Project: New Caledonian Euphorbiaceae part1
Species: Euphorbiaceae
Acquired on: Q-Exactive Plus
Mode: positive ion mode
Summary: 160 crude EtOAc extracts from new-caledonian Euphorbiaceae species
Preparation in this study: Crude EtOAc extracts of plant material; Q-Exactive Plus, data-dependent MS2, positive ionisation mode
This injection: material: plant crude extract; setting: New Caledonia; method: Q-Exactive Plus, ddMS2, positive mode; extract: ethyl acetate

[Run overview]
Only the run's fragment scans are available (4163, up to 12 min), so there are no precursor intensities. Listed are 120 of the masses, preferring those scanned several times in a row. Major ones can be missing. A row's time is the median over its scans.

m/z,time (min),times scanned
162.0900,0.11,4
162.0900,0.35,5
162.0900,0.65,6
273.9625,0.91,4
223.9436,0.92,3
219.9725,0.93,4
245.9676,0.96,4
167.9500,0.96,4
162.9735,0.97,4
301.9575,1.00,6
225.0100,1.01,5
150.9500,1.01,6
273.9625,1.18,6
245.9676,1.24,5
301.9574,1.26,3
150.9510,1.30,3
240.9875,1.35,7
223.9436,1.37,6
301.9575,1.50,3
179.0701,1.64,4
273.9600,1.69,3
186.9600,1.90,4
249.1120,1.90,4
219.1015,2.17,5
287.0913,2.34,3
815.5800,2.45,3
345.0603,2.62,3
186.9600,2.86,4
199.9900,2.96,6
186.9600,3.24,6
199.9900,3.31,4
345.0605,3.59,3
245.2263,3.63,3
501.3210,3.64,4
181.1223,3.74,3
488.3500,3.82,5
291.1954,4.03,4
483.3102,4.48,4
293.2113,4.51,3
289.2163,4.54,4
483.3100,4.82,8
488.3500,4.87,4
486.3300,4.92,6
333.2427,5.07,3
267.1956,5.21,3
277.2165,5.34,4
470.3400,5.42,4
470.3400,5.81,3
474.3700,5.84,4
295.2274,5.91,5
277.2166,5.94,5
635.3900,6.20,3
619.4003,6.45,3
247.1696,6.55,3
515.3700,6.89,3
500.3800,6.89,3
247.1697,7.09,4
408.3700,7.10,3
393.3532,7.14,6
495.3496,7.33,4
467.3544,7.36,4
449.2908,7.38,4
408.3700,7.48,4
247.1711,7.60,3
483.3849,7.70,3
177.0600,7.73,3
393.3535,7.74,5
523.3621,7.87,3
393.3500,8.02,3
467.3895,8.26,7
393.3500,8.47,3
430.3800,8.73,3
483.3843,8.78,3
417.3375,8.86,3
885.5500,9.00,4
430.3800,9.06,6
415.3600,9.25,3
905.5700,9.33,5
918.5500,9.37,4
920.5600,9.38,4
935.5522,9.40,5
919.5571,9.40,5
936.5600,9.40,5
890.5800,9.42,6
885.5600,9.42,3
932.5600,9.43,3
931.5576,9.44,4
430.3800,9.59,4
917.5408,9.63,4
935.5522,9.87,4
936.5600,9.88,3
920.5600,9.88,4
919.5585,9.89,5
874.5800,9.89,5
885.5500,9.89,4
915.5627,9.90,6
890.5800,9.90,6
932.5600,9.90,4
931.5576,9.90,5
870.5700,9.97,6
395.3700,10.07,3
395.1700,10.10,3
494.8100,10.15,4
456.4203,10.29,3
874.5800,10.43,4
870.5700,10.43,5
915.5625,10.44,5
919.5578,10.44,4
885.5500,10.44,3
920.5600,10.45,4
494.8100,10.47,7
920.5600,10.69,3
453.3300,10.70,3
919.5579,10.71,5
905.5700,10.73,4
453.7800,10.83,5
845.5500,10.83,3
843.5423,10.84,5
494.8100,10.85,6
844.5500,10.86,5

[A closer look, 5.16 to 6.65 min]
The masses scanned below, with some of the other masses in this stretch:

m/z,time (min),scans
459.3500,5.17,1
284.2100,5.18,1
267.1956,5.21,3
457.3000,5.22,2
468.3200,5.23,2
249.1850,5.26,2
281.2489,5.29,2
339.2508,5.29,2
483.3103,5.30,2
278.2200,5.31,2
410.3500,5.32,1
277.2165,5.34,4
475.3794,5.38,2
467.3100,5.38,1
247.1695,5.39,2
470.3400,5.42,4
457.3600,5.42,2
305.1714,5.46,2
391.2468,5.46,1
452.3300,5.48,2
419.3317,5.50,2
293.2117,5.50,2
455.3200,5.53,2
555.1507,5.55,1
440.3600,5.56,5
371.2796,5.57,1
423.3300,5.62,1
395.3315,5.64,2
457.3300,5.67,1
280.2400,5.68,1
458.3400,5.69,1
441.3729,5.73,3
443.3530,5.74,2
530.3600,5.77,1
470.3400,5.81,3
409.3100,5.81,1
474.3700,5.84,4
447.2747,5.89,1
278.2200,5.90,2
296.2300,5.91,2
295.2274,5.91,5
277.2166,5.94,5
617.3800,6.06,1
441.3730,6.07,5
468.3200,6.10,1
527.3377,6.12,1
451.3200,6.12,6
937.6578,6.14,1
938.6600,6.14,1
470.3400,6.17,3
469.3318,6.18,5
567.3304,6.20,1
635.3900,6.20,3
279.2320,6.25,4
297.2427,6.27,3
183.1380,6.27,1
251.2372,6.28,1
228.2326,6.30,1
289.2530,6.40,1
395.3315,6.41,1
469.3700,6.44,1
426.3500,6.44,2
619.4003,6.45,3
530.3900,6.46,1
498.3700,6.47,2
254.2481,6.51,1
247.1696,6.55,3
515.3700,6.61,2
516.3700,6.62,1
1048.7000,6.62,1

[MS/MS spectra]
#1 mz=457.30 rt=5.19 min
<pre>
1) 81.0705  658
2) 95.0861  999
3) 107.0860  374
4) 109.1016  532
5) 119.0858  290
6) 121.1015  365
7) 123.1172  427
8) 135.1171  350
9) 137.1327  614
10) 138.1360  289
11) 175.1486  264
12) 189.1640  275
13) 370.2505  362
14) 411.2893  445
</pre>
Small ions: 137.1327 C10H17+, 119.0858 C9H11+, 109.1016 C8H13+, 107.0860 C8H11+, 95.0861 C7H11+, 81.0705 C6H9+. No formula scored well. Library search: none.

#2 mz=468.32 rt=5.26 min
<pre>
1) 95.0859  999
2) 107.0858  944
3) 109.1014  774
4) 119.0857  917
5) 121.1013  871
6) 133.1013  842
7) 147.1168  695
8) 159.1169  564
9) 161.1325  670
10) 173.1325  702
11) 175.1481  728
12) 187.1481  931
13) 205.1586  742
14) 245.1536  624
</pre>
Ion formula probably C30H43O4+. The selected precursor is its M+1 isotope peak. Confidence 0.74.

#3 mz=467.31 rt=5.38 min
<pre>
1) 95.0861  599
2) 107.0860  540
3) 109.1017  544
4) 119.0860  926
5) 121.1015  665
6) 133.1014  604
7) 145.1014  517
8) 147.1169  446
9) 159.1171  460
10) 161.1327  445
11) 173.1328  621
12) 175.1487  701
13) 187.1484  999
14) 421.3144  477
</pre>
Small ions: 119.0860 C9H11+, 109.1017 C8H13+, 107.0860 C8H11+, 95.0861 C7H11+. No formula scored well. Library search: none.

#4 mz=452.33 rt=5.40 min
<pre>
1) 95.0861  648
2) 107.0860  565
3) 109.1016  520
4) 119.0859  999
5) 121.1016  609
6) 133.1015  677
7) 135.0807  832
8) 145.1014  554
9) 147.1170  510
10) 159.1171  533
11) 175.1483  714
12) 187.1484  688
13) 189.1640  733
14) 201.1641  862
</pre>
Small ions: 135.0807 C9H11O+, 119.0859 C9H11+, 109.1016 C8H13+, 107.0860 C8H11+, 95.0861 C7H11+. No formula scored well. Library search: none.

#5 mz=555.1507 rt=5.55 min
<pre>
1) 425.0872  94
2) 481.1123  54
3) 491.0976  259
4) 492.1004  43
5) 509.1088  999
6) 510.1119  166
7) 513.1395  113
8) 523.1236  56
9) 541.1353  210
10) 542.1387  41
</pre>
No formula scored well. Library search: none.

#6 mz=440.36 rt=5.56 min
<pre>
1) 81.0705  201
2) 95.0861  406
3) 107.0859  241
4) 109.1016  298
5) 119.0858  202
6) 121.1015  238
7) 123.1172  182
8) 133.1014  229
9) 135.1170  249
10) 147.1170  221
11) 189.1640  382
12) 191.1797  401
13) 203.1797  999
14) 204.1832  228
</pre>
Small ions: 119.0858 C9H11+, 109.1016 C8H13+, 107.0859 C8H11+, 95.0861 C7H11+, 81.0705 C6H9+. No formula scored well. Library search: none.

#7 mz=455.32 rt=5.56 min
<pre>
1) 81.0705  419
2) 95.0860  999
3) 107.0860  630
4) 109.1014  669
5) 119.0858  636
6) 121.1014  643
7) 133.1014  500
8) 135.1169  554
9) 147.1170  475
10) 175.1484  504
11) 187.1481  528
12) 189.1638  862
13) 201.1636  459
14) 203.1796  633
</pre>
Small ions: 119.0858 C9H11+, 109.1014 C8H13+, 107.0860 C8H11+, 95.0860 C7H11+, 81.0705 C6H9+. No formula scored well. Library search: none.

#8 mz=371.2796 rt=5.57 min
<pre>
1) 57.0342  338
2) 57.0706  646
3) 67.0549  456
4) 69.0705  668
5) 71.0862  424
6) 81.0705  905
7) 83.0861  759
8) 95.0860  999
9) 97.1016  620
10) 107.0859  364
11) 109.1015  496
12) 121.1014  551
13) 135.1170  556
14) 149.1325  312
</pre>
Small ions: 109.1015 C8H13+, 107.0859 C8H11+, 97.1016 C7H13+, 95.0860 C7H11+, 83.0861 C6H11+, 81.0705 C6H9+, 71.0862 C5H11+, 69.0705 C5H9+, 67.0549 C5H7+, 57.0706 C4H9+, 57.0342 C3H5O+. No formula scored well. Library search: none.

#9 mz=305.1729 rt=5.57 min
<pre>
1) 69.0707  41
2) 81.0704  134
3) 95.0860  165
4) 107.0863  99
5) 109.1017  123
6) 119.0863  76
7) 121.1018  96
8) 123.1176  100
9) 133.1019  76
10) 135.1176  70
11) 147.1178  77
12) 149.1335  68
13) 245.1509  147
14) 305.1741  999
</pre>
Small ions: 119.0863 C9H11+, 109.1017 C8H13+, 107.0863 C8H11+, 95.0860 C7H11+, 81.0704 C6H9+, 69.0707 C5H9+. No formula scored well. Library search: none.

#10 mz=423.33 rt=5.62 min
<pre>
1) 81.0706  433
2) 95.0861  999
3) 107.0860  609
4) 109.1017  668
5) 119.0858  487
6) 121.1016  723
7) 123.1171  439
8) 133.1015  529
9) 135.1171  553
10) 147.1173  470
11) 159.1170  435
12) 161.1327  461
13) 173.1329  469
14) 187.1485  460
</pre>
Small ions: 119.0858 C9H11+, 109.1017 C8H13+, 107.0860 C8H11+, 95.0861 C7H11+, 81.0706 C6H9+. No formula scored well. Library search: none.

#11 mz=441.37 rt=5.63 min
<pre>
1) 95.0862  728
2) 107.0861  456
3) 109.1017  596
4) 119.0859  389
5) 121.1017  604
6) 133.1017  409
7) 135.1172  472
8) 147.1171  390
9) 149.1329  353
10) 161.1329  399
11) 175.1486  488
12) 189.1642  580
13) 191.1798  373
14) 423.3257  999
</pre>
Small ions: 119.0859 C9H11+, 109.1017 C8H13+, 107.0861 C8H11+, 95.0862 C7H11+. No formula scored well. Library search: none.

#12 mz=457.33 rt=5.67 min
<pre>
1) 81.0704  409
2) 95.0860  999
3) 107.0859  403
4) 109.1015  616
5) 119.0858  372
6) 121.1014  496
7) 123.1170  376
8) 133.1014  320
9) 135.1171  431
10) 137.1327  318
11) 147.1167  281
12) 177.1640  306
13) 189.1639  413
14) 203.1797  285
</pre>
Small ions: 137.1327 C10H17+, 119.0858 C9H11+, 109.1015 C8H13+, 107.0859 C8H11+, 95.0860 C7H11+, 81.0704 C6H9+. No formula scored well. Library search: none.

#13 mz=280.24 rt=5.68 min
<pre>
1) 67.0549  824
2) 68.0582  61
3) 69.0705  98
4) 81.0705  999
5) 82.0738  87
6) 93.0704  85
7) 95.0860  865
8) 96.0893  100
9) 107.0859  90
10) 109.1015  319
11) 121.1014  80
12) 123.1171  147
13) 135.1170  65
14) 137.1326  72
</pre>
Small ions: 137.1326 C10H17+, 109.1015 C8H13+, 107.0859 C8H11+, 95.0860 C7H11+, 93.0704 C7H9+, 81.0705 C6H9+, 69.0705 C5H9+, 67.0549 C5H7+. No formula scored well. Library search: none.

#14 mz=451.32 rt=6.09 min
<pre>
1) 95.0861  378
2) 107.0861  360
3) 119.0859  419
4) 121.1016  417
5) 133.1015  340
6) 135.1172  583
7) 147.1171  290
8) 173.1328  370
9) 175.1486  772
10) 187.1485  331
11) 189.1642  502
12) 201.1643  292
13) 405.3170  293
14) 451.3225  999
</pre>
[M+H]+ of C30H42O3. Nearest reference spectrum Dysolenticin B, CC(C)=CC1C=C(C2CCC3(C)C4=CCC5C(C)(C)C(=O)CCC5(C)C4CCC23C)C(=O)O1; the fit is partial, so an isomer is as likely. Belongs to Lipids and lipid-like molecules > Prenol lipids.
Peak assignments: 107.0861: C8H11+ | 119.0859: C9H11+ | 187.1485: C14H19+ | 189.1642: C14H21+ | 201.1643: C15H21+ | 405.3170: C29H41O+ loss of CH2O2 | 451.3225: precursor

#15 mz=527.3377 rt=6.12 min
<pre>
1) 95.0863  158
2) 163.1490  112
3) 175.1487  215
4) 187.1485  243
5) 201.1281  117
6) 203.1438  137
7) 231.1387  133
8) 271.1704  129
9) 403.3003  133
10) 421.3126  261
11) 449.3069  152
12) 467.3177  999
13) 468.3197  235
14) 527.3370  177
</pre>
Small ions: 95.0863 C7H11+. No formula scored well. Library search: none.

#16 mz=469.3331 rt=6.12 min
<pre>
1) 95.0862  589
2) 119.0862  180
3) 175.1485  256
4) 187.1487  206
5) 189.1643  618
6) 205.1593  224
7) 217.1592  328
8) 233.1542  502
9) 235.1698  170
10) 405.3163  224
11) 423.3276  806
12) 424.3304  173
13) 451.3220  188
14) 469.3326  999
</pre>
C30H44O4, [M+H]+: CC1(C(=O)O)CCC2(C)CCC3(C)C(=C2C1)CC(=O)C1C2(C)CCC(=O)C(C)(C)C2CCC13C or an isomer (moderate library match).
Peak assignments: 95.0862: C7H11+ | 119.0862: C9H11+ | 189.1643: C14H21+ | 205.1593: C14H21O+ | 217.1592: C15H21O+ | 233.1542: C15H21O2+ | 405.3163: C29H41O+ loss of CH2O2 + H2O | 423.3276: C29H43O2+ loss of CH2O2 | 451.3220: C30H43O3+ loss of H2O | 469.3326: precursor

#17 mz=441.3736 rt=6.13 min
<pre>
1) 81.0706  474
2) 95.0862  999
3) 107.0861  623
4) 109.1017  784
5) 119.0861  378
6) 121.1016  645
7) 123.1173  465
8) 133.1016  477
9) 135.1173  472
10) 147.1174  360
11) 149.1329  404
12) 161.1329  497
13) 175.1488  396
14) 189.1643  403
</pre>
Tentative: 22-Hydoxy-2-hopen-1-one (C30H48O2, [M+H]+), C1=CC(=O)C2(C)C(CCC3(C)C2CCC2C4(C)CCC(C(C)(C)O)C4CCC23C)C1(C)C, or a close isomer. The isomer Soyaspongenol C (CC1(C)C=CC2(C)CCC3(C)C(=CCC4C5(C)CCC(O)C(C)(CO)C5CCC43C)C2C1) fits about as well.
Peak assignments: 81.0706: C6H9+ | 95.0862: C7H11+ | 107.0861: C8H11+ | 109.1017: C8H13+ | 119.0861: C9H11+ | 189.1643: C14H21+

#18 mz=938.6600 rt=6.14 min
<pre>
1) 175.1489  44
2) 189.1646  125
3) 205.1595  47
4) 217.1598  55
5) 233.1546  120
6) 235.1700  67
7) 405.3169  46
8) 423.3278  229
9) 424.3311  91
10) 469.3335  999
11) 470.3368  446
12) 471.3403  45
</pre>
Composition C60H89O8+; not identified further. The selected precursor is its M+1 isotope peak. Confidence 0.98.

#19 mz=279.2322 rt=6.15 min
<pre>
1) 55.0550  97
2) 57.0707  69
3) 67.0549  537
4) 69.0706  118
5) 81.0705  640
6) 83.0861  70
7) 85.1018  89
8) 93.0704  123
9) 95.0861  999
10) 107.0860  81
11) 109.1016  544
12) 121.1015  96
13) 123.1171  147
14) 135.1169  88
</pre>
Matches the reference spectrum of FA 18:2;O: C18H32O3, ion [M+H-H2O]+. The places of the oxygens and of any double bond are not determined.
Peak assignments: 55.0550: C4H7+ | 57.0707: C4H9+ | 67.0549: C5H7+ | 69.0706: C5H9+ | 81.0705: C6H9+ | 83.0861: C6H11+ | 85.1018: C6H13+ | 93.0704: C7H9+ | 95.0861: C7H11+ | 107.0860: C8H11+ | 109.1016: C8H13+

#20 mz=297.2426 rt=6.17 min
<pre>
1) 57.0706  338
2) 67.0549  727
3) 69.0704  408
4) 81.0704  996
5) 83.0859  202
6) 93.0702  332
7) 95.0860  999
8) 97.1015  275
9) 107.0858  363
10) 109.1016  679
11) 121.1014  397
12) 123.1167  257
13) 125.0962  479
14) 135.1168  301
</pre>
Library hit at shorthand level: FA 18:2;O | C18H32O3 | [M+H]+. Only the carbons, unsaturation and extra oxygens of the chain are known.
Peak assignments: 57.0706: C4H9+ | 67.0549: C5H7+ | 69.0704: C5H9+ | 81.0704: C6H9+ | 83.0859: C6H11+ | 93.0702: C7H9+ | 95.0860: C7H11+ | 97.1015: C7H13+ | 107.0858: C8H11+ | 109.1016: C8H13+ | 125.0962: C8H13O+

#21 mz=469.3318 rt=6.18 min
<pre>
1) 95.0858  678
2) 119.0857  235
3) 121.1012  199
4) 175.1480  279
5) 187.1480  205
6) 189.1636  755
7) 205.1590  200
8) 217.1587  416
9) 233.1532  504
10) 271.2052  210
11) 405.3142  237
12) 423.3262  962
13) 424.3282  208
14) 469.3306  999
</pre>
C30H44O4, [M+H]+: C12C(=O)CC3=C4CC(C)(C(=O)O)CCC4(C)CCC3(C)C1(C)CCC1C(C)(C)C(=O)CCC12C or an isomer (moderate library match).
Peak assignments: 95.0858: C7H11+ | 119.0857: C9H11+ | 189.1636: C14H21+ | 205.1590: C14H21O+ | 217.1587: C15H21O+ | 233.1532: C15H21O2+ | 405.3142: C29H41O+ loss of CH2O2 + H2O | 423.3262: C29H43O2+ loss of CH2O2 | 469.3306: precursor

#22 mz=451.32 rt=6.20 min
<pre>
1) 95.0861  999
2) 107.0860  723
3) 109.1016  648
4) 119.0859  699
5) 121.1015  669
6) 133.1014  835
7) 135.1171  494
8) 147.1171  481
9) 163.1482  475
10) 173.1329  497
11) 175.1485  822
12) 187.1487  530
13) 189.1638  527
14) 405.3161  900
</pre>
Formula only (level 4): C30H42O3, [M+H]+.
Peak assignments: 95.0861: C7H11+ | 107.0860: C8H11+ | 109.1016: C8H13+ | 119.0859: C9H11+ | 187.1487: C14H19+ | 189.1638: C14H21+ | 405.3161: C29H41O+ loss of CH2O2

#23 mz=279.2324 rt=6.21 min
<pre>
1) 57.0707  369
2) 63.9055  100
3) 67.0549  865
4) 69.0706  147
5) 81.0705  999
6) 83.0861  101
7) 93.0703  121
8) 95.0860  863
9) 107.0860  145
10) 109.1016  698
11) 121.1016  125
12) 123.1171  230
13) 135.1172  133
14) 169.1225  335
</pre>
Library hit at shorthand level: FA 18:2;O | C18H32O3 | [M+H-H2O]+.
Peak assignments: 57.0707: C4H9+ | 67.0549: C5H7+ | 69.0706: C5H9+ | 81.0705: C6H9+ | 83.0861: C6H11+ | 93.0703: C7H9+ | 95.0860: C7H11+ | 107.0860: C8H11+ | 109.1016: C8H13+

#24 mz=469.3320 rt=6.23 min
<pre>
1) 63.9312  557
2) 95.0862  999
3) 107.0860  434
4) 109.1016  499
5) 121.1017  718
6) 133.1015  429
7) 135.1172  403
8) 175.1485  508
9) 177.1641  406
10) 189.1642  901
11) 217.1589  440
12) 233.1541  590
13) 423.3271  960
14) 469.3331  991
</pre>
Level 3: C30H44O4 | [M+H]+ | CC12CCC3C(C)(C)C(=O)CCC3(C)C1C(=O)CC1=C3CC(C)(C(=O)O)CCC3(C)CCC12C or isomer.
Peak assignments: 95.0862: C7H11+ | 107.0860: C8H11+ | 109.1016: C8H13+ | 177.1641: C13H21+ | 189.1642: C14H21+ | 217.1589: C15H21O+ | 423.3271: C29H43O2+ loss of CH2O2 | 469.3331: precursor

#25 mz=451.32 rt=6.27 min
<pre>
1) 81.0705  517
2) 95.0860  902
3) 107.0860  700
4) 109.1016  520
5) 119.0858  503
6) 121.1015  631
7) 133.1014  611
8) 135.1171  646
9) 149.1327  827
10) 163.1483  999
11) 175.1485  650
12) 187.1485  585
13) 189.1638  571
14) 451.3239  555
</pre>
Level 3: C30H42O3 | [M+H]+ | Dysolenticin B or isomer | CC(C)=CC1C=C(C2CCC3(C)C4=CCC5C(C)(C)C(=O)CCC5(C)C4CCC23C)C(=O)O1. Belongs to Lipids and lipid-like molecules / Prenol lipids.
Peak assignments: 107.0860: C8H11+ | 119.0858: C9H11+ | 187.1485: C14H19+ | 189.1638: C14H21+ | 451.3239: precursor

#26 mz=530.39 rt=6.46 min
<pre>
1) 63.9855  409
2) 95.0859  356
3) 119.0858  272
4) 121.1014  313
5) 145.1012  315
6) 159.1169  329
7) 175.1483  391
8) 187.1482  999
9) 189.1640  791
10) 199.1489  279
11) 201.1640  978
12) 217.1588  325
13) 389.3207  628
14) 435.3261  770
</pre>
Small ions: 119.0858 C9H11+, 95.0859 C7H11+. No formula scored well. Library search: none.

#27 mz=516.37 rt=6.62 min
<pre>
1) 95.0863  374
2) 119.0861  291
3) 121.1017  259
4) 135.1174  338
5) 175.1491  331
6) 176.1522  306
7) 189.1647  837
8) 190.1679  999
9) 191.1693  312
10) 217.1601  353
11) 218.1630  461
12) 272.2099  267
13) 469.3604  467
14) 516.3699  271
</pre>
Small ions: 119.0861 C9H11+, 95.0863 C7H11+. No formula scored well. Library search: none.

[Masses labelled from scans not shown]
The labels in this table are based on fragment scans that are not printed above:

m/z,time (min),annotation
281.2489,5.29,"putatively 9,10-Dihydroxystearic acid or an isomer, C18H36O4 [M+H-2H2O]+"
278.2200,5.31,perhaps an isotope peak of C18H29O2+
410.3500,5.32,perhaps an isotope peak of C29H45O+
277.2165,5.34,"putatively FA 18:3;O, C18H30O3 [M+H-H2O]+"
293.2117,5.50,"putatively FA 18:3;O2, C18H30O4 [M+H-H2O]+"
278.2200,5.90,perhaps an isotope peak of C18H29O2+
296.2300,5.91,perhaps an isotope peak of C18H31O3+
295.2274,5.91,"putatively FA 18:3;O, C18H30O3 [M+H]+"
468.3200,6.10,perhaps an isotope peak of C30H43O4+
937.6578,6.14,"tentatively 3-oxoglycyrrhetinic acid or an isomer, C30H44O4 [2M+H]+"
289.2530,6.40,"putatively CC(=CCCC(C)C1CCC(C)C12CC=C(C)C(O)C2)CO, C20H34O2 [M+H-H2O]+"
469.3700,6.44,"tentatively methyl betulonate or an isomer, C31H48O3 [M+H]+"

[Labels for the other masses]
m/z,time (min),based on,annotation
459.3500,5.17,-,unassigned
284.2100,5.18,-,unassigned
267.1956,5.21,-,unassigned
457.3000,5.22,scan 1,unassigned
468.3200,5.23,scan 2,perhaps an isotope peak of C30H43O4+
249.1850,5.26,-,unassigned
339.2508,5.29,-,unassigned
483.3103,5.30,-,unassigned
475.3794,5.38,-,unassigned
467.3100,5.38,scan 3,unassigned
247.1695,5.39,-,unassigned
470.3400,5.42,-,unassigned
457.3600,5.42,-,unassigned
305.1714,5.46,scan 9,unassigned
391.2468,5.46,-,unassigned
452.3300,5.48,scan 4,unassigned
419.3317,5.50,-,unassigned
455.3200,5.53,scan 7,unassigned
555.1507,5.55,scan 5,unassigned
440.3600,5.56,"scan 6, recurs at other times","unassigned (perhaps background, or a peak's tail)"
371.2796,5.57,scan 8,unassigned
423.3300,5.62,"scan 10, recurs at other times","unassigned (perhaps background, or a peak's tail)"
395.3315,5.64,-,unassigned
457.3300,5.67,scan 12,unassigned
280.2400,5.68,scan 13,unassigned
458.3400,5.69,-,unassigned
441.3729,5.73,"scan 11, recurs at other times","unassigned (perhaps background, or a peak's tail)"
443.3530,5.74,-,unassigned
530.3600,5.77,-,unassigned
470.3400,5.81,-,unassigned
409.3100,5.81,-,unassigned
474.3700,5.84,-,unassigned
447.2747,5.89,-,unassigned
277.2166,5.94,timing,probably [M+H-H2O]+ of the molecule that gives 295.2274 (putatively FA 18:3;O)
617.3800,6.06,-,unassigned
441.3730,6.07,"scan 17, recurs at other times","tentatively 22-Hydoxy-2-hopen-1-one or an isomer, C30H48O2 [M+H]+ (perhaps background, or a peak's tail)"
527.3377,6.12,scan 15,unassigned
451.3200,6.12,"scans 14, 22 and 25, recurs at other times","tentatively Dysolenticin B or an isomer, C30H42O3 [M+H]+ (perhaps background, or a peak's tail)"
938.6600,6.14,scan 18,perhaps an isotope peak of C60H89O8+
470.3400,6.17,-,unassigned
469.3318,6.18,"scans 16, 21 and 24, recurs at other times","tentatively CC1(C(=O)O)CCC2(C)CCC3(C)C(=C2C1)CC(=O)C1C2(C)CCC(=O)C(C)(C)C2CCC13C or an isomer, C30H44O4 [M+H]+ (perhaps background, or a peak's tail)"
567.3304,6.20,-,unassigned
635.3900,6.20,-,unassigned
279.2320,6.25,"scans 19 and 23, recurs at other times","putatively FA 18:2;O, C18H32O3 [M+H-H2O]+ (perhaps background, or a peak's tail)"
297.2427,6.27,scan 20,"putatively FA 18:2;O, C18H32O3 [M+H]+"
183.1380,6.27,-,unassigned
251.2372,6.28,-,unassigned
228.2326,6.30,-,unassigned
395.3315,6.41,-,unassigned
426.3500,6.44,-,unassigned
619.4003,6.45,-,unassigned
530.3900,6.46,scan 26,unassigned
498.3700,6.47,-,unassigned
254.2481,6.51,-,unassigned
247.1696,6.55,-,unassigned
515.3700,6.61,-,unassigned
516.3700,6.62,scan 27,unassigned
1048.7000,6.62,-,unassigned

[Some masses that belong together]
- At 5.91 min, 2 masses probably come from one molecule, putatively FA 18:3;O (C18H30O3): 295.2274 [M+H]+ and 277.2166 [M+H-H2O]+.